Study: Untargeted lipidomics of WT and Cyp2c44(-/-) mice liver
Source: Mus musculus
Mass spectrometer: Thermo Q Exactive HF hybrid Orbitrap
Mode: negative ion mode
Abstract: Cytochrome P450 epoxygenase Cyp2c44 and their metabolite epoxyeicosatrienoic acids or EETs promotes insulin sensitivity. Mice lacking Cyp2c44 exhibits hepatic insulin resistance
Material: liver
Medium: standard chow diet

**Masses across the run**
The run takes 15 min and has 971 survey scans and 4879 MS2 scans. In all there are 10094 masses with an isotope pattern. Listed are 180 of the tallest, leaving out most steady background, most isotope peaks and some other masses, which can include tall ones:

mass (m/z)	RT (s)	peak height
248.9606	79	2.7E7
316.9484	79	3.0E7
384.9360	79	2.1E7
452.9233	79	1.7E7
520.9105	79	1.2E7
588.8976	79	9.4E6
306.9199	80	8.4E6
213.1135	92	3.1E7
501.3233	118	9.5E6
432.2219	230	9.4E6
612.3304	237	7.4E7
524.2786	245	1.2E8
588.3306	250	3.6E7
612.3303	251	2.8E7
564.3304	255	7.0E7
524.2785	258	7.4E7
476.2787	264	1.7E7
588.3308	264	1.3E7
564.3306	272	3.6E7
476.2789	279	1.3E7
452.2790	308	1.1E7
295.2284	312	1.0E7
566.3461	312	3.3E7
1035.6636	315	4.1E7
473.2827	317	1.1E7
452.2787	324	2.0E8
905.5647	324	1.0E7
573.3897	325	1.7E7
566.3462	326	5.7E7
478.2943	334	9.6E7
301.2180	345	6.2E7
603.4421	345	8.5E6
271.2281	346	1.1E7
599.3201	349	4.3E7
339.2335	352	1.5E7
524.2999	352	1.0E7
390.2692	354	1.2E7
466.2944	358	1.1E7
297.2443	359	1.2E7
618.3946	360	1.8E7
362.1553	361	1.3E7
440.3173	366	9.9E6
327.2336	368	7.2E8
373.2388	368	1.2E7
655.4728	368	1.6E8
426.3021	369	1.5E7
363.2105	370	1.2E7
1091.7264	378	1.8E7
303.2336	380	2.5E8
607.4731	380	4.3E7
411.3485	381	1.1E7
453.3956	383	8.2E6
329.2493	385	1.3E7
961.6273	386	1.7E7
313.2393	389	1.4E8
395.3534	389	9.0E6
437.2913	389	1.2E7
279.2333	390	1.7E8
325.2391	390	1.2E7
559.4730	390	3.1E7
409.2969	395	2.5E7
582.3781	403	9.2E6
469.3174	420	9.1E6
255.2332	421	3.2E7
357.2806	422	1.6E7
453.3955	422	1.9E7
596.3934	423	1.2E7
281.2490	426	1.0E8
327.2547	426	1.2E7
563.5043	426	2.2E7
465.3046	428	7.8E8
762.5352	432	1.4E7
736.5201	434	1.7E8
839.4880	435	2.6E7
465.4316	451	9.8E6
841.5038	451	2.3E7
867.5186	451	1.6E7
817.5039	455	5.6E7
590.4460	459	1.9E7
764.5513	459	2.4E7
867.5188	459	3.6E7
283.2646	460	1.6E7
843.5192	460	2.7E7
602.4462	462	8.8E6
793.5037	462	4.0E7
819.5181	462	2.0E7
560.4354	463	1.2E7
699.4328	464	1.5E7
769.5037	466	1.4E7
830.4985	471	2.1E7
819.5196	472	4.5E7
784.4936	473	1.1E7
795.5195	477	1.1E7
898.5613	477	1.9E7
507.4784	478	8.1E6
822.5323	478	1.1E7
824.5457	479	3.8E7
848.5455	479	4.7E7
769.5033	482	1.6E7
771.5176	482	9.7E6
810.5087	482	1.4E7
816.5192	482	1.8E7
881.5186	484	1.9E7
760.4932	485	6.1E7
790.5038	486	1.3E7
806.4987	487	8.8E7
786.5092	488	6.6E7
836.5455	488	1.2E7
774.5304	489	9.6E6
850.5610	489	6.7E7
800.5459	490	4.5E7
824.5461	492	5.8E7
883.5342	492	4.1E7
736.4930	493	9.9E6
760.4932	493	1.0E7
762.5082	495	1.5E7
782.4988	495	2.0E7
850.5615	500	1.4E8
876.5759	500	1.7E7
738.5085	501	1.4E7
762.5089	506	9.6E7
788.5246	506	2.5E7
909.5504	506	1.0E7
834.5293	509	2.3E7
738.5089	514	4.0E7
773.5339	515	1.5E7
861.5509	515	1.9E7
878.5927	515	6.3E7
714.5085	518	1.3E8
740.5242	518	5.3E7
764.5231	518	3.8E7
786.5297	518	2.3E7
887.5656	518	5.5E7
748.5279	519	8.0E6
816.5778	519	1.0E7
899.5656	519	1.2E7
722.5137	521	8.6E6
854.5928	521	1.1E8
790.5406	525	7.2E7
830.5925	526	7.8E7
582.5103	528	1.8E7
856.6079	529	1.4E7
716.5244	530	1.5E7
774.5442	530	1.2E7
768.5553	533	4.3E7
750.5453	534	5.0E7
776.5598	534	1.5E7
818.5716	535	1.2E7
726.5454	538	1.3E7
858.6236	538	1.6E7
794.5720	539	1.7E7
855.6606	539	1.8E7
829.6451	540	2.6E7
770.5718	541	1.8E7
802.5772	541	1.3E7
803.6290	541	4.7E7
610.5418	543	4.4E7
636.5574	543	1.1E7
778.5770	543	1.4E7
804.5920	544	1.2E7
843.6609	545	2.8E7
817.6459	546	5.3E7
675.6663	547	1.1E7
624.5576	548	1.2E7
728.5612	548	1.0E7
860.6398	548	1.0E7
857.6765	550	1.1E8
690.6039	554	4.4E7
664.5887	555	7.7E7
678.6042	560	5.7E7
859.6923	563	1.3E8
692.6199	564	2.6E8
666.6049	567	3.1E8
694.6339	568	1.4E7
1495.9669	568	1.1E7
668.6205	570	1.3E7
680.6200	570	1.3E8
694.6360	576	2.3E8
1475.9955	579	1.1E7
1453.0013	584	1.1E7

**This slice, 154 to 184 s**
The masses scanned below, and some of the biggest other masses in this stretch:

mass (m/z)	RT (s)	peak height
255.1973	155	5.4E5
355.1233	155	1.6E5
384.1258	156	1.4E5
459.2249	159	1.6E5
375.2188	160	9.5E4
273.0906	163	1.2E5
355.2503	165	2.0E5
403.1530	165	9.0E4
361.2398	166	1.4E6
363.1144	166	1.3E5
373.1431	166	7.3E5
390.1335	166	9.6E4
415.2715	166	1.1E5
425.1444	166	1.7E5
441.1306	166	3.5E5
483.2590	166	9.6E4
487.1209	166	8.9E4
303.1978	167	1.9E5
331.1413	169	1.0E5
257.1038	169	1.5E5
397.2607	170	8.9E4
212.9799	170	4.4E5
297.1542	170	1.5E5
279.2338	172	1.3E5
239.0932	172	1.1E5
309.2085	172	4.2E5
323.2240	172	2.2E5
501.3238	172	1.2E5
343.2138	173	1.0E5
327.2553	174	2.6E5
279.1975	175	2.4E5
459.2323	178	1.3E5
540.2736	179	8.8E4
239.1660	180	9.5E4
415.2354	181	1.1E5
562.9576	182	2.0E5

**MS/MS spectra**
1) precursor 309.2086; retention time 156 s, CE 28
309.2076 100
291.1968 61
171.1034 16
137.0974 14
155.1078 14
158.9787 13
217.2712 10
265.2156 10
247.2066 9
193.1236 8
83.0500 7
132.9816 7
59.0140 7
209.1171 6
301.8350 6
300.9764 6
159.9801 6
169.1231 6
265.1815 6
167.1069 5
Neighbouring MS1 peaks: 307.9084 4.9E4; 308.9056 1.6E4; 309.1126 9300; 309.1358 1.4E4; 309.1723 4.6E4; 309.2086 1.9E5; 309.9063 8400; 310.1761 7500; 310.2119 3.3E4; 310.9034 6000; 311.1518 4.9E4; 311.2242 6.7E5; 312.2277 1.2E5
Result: Composition C18H29O4-; not identified further. Confidence 1.00.
Assigned peaks: 309.2076: C18H29O4- precursor; 291.1968: C18H27O3-; 265.1815: C16H25O3-; 247.2066: C17H27O-; 193.1236: C12H17O2-; 171.1034: C9H15O3-; 169.1231: C10H17O2-; 155.1078: C9H15O2-; 137.0974: C9H13O-; 83.0500: C5H7O-; 59.0140: C2H3O2-

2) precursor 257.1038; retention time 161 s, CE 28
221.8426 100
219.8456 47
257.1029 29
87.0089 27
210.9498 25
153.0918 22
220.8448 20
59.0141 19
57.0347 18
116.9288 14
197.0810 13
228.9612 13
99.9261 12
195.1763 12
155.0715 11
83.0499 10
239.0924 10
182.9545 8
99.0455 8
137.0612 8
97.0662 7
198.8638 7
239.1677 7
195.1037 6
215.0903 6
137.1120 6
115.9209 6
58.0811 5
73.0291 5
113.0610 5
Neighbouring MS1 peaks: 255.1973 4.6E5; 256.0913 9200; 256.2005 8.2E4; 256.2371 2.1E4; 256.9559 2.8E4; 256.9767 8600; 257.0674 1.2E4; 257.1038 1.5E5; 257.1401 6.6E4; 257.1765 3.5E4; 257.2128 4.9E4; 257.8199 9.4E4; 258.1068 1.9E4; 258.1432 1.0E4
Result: Ion formula probably C12H17O6-. This scan alone may not settle the call. The spectrum may be mixed.

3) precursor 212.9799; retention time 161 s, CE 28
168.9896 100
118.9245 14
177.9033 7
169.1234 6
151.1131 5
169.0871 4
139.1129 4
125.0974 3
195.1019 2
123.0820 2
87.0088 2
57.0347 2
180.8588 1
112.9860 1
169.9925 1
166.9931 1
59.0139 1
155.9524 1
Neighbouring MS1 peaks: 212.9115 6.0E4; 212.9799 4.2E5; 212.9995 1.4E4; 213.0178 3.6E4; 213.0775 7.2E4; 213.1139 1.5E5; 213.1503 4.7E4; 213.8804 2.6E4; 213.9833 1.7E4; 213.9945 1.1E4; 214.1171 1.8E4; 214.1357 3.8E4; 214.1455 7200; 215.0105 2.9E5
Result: [M-H]- of C4HF7O2; probably PFBA, O=C(O)C(F)(F)C(F)(F)C(F)(F)F or a near isomer. Confidence 0.84. Class: Alkyl halides.
Assigned peaks: 168.9896: C3F7-
Ranked candidates for C4HF7O2 [M-H]-: PFBA, O=C(O)C(F)(F)C(F)(F)C(F)(F)F (0.48); something else (0.52)

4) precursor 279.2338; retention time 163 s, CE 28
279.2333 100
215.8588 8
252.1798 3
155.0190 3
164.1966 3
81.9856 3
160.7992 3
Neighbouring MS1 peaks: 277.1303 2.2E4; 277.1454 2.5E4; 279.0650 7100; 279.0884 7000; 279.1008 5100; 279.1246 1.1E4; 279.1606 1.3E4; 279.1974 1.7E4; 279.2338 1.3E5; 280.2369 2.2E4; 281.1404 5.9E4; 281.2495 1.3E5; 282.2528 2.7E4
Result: Ion formula probably C18H31O2-. This scan alone may not settle the call.

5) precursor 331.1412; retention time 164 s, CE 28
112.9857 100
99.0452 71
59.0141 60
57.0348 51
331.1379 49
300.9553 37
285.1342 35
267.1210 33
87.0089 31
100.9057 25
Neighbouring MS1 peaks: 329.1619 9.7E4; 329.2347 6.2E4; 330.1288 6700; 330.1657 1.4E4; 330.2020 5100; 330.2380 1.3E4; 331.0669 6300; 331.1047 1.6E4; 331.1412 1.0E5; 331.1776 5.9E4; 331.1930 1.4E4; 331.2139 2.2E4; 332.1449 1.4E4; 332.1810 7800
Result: Fragments with one fitting formula: 99.0452 C5H7O2-, 87.0089 C3H3O3-, 59.0141 C2H3O2-, 57.0348 C3H5O-. Formula: undetermined. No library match. The spectrum may be mixed.

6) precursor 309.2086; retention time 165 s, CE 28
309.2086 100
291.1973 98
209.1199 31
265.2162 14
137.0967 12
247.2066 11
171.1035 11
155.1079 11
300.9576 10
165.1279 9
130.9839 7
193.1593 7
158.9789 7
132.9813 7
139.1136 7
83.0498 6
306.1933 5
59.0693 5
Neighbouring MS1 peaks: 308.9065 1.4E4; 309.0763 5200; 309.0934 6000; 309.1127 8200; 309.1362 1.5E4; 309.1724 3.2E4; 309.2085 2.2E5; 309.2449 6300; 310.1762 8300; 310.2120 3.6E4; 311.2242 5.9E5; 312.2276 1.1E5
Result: Composition C18H29O4-; not identified further. Confidence 1.00.
Assigned peaks: 309.2086: C18H29O4- precursor; 291.1973: C18H27O3-; 247.2066: C17H27O-; 193.1593: C13H21O-; 171.1035: C9H15O3-; 165.1279: C11H17O-; 155.1079: C9H15O2-; 139.1136: C9H15O-; 137.0967: C9H13O-; 83.0498: C5H7O-

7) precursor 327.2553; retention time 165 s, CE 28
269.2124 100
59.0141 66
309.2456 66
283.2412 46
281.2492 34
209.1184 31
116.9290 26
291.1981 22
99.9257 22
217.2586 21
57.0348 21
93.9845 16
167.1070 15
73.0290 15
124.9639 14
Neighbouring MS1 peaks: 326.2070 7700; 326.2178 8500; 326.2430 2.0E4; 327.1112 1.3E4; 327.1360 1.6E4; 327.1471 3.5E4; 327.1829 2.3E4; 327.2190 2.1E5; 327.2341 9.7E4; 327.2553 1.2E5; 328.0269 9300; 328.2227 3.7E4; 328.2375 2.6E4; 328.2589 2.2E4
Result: Mass differences fit H2O to 309.2456, CH2O2 to 281.2492. Fragments with one fitting formula: 59.0141 C2H3O2-, 57.0348 C3H5O-. Formula: undetermined. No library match. The spectrum may be mixed.

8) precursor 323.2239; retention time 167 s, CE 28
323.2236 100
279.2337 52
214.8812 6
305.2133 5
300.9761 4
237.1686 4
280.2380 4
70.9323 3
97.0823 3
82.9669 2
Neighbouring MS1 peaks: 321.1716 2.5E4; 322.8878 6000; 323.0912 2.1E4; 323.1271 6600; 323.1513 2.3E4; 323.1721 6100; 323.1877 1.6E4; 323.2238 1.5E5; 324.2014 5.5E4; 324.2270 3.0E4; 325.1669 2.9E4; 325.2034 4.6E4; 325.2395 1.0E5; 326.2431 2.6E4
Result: Ion formula probably C19H31O4-. This scan alone may not settle the call. Confidence 0.79.
Assigned peaks: 323.2236: C19H31O4- precursor; 305.2133: C19H29O3-; 279.2337: C18H31O2-

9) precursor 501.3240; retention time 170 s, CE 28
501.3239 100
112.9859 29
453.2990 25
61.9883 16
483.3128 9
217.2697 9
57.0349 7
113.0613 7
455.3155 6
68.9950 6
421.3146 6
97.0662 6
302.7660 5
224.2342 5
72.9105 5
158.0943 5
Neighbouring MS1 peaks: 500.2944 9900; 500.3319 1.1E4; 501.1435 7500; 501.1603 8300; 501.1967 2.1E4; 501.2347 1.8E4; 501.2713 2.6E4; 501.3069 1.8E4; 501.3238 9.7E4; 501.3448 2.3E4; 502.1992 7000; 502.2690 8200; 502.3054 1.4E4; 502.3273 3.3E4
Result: Mass differences fit H2O to 483.3128. Fragments with one fitting formula: 113.0613 C6H9O2-, 97.0662 C6H9O-, 57.0349 C3H5O-. Formula: undetermined. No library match. The spectrum may be mixed.

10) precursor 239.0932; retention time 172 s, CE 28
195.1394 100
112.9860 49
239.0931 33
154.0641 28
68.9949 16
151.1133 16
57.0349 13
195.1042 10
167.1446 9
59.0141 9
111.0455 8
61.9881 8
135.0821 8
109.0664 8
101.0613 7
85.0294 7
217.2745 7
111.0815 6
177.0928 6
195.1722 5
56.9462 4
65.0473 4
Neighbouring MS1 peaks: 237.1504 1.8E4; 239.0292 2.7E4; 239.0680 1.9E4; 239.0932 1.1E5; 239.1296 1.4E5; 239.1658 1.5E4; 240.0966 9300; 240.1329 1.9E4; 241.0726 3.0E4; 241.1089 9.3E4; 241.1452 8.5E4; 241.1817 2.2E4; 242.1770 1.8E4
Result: Ion C12H15O5-, likely [M-H]- of C12H16O5; structure open. Much of the strong signal is not assigned to this ion. The spectrum may be mixed.

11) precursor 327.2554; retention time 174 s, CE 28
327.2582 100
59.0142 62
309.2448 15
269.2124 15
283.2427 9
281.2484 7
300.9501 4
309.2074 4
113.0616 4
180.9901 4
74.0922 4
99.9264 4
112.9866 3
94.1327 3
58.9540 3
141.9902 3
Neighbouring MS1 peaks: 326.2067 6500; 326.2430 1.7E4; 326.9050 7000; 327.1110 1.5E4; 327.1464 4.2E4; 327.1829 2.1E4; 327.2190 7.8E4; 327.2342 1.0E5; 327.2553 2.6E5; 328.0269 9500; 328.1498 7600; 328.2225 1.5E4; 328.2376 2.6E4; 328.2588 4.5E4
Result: Candidate ion formulas, none certain: C19H35O4- 0.91. Assuming C19H35O4-: fragments: 309.2448 C19H33O3-, 281.2484 C18H33O2-, 269.2124 C16H29O3-, 113.0616 C6H9O2-, 59.0142 C2H3O2-. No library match. The spectrum may be mixed.

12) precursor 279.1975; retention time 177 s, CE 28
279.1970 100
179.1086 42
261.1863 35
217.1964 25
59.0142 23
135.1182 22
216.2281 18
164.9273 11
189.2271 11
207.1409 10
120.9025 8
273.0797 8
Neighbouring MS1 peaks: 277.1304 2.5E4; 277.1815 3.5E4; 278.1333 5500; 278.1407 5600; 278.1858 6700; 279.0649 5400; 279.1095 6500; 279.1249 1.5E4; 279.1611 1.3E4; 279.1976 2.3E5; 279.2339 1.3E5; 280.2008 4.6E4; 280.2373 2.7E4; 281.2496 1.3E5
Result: Likely the lipid FA 17:3;O (C17H28O3, [M-H]-). Confidence 0.84.
Assigned peaks: 279.1970: C17H27O3- precursor; 261.1863: C17H25O2-; 217.1964: C16H25-; 179.1086: C11H15O2-; 135.1182: C10H15-; 59.0142: C2H3O2-

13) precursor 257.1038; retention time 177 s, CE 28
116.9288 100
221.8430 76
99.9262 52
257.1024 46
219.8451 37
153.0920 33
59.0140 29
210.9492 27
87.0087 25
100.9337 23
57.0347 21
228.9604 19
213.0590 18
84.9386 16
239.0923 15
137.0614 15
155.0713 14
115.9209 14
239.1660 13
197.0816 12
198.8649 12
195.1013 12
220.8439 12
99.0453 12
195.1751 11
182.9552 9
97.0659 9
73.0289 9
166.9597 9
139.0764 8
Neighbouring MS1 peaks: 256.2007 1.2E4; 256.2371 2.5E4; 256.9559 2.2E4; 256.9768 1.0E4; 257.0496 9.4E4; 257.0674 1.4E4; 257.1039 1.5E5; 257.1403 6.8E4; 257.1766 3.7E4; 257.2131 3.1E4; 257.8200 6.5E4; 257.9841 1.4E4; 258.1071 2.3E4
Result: Composition C12H17O6-; not identified further. This scan alone may not settle the call. The spectrum may be mixed.

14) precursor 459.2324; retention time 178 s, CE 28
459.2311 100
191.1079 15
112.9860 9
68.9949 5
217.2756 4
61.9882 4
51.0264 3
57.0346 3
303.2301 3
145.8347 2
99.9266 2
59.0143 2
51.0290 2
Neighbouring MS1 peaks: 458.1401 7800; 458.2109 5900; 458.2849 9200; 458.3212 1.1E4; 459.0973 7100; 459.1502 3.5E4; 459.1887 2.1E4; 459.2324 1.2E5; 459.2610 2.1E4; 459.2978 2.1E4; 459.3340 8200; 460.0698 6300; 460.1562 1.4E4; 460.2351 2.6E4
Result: Fragments with one fitting formula: 59.0143 C2H3O2-, 57.0346 C3H5O-. Formula: undetermined. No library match. The spectrum may be mixed.

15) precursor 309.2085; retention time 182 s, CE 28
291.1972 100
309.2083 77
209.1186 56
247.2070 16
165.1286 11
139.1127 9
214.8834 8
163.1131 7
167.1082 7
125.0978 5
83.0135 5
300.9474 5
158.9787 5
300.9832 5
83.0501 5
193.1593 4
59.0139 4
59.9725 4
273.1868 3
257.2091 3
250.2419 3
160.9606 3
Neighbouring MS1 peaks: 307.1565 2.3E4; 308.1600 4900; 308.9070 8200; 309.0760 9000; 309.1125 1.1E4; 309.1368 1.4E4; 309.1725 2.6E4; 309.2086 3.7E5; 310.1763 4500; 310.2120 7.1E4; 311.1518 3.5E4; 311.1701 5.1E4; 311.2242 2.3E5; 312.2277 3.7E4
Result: Composition C18H29O4-; not identified further. Confidence 1.00. Class: Fatty Acyls.
Assigned peaks: 309.2083: C18H29O4- precursor; 291.1972: C18H27O3-; 247.2070: C17H27O-; 209.1186: C12H17O3-; 193.1593: C13H21O-; 167.1082: C10H15O2-; 165.1286: C11H17O-; 163.1131: C11H15O-; 139.1127: C9H15O-; 125.0978: C8H13O-; 83.0501: C5H7O-; 83.0135: C4H3O2-

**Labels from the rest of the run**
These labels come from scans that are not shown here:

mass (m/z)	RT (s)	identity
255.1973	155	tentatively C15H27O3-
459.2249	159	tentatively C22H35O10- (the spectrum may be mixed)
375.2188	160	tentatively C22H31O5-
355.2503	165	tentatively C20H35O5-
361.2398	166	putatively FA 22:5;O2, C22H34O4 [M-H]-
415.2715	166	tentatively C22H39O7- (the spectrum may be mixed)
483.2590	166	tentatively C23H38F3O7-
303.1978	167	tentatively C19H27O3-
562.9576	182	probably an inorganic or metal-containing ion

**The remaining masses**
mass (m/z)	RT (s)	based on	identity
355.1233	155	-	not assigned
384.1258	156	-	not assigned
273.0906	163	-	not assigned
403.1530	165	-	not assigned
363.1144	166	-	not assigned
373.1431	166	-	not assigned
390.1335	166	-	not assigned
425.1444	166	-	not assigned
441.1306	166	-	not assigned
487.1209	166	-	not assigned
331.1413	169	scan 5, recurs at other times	not assigned (perhaps background, or a peak's tail)
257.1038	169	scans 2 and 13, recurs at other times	tentatively C12H17O6- (the spectrum may be mixed) (perhaps background, or a peak's tail)
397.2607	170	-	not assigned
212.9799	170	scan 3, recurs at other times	likely PFBA or an isomer, C4HF7O2 [M-H]-, usually a lab contaminant (perhaps background, or a peak's tail)
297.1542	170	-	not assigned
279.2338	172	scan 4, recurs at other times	tentatively C18H31O2- (perhaps background, or a peak's tail)
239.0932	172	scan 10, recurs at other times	probably C12H16O5 [M-H]- (the spectrum may be mixed) (perhaps background, or a peak's tail)
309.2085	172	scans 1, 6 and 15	C18H29O4-
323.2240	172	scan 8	tentatively C19H31O4-
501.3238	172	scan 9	not assigned
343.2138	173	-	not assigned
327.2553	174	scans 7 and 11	not assigned
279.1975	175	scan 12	likely FA 17:3;O, C17H28O3 [M-H]-
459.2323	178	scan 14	not assigned
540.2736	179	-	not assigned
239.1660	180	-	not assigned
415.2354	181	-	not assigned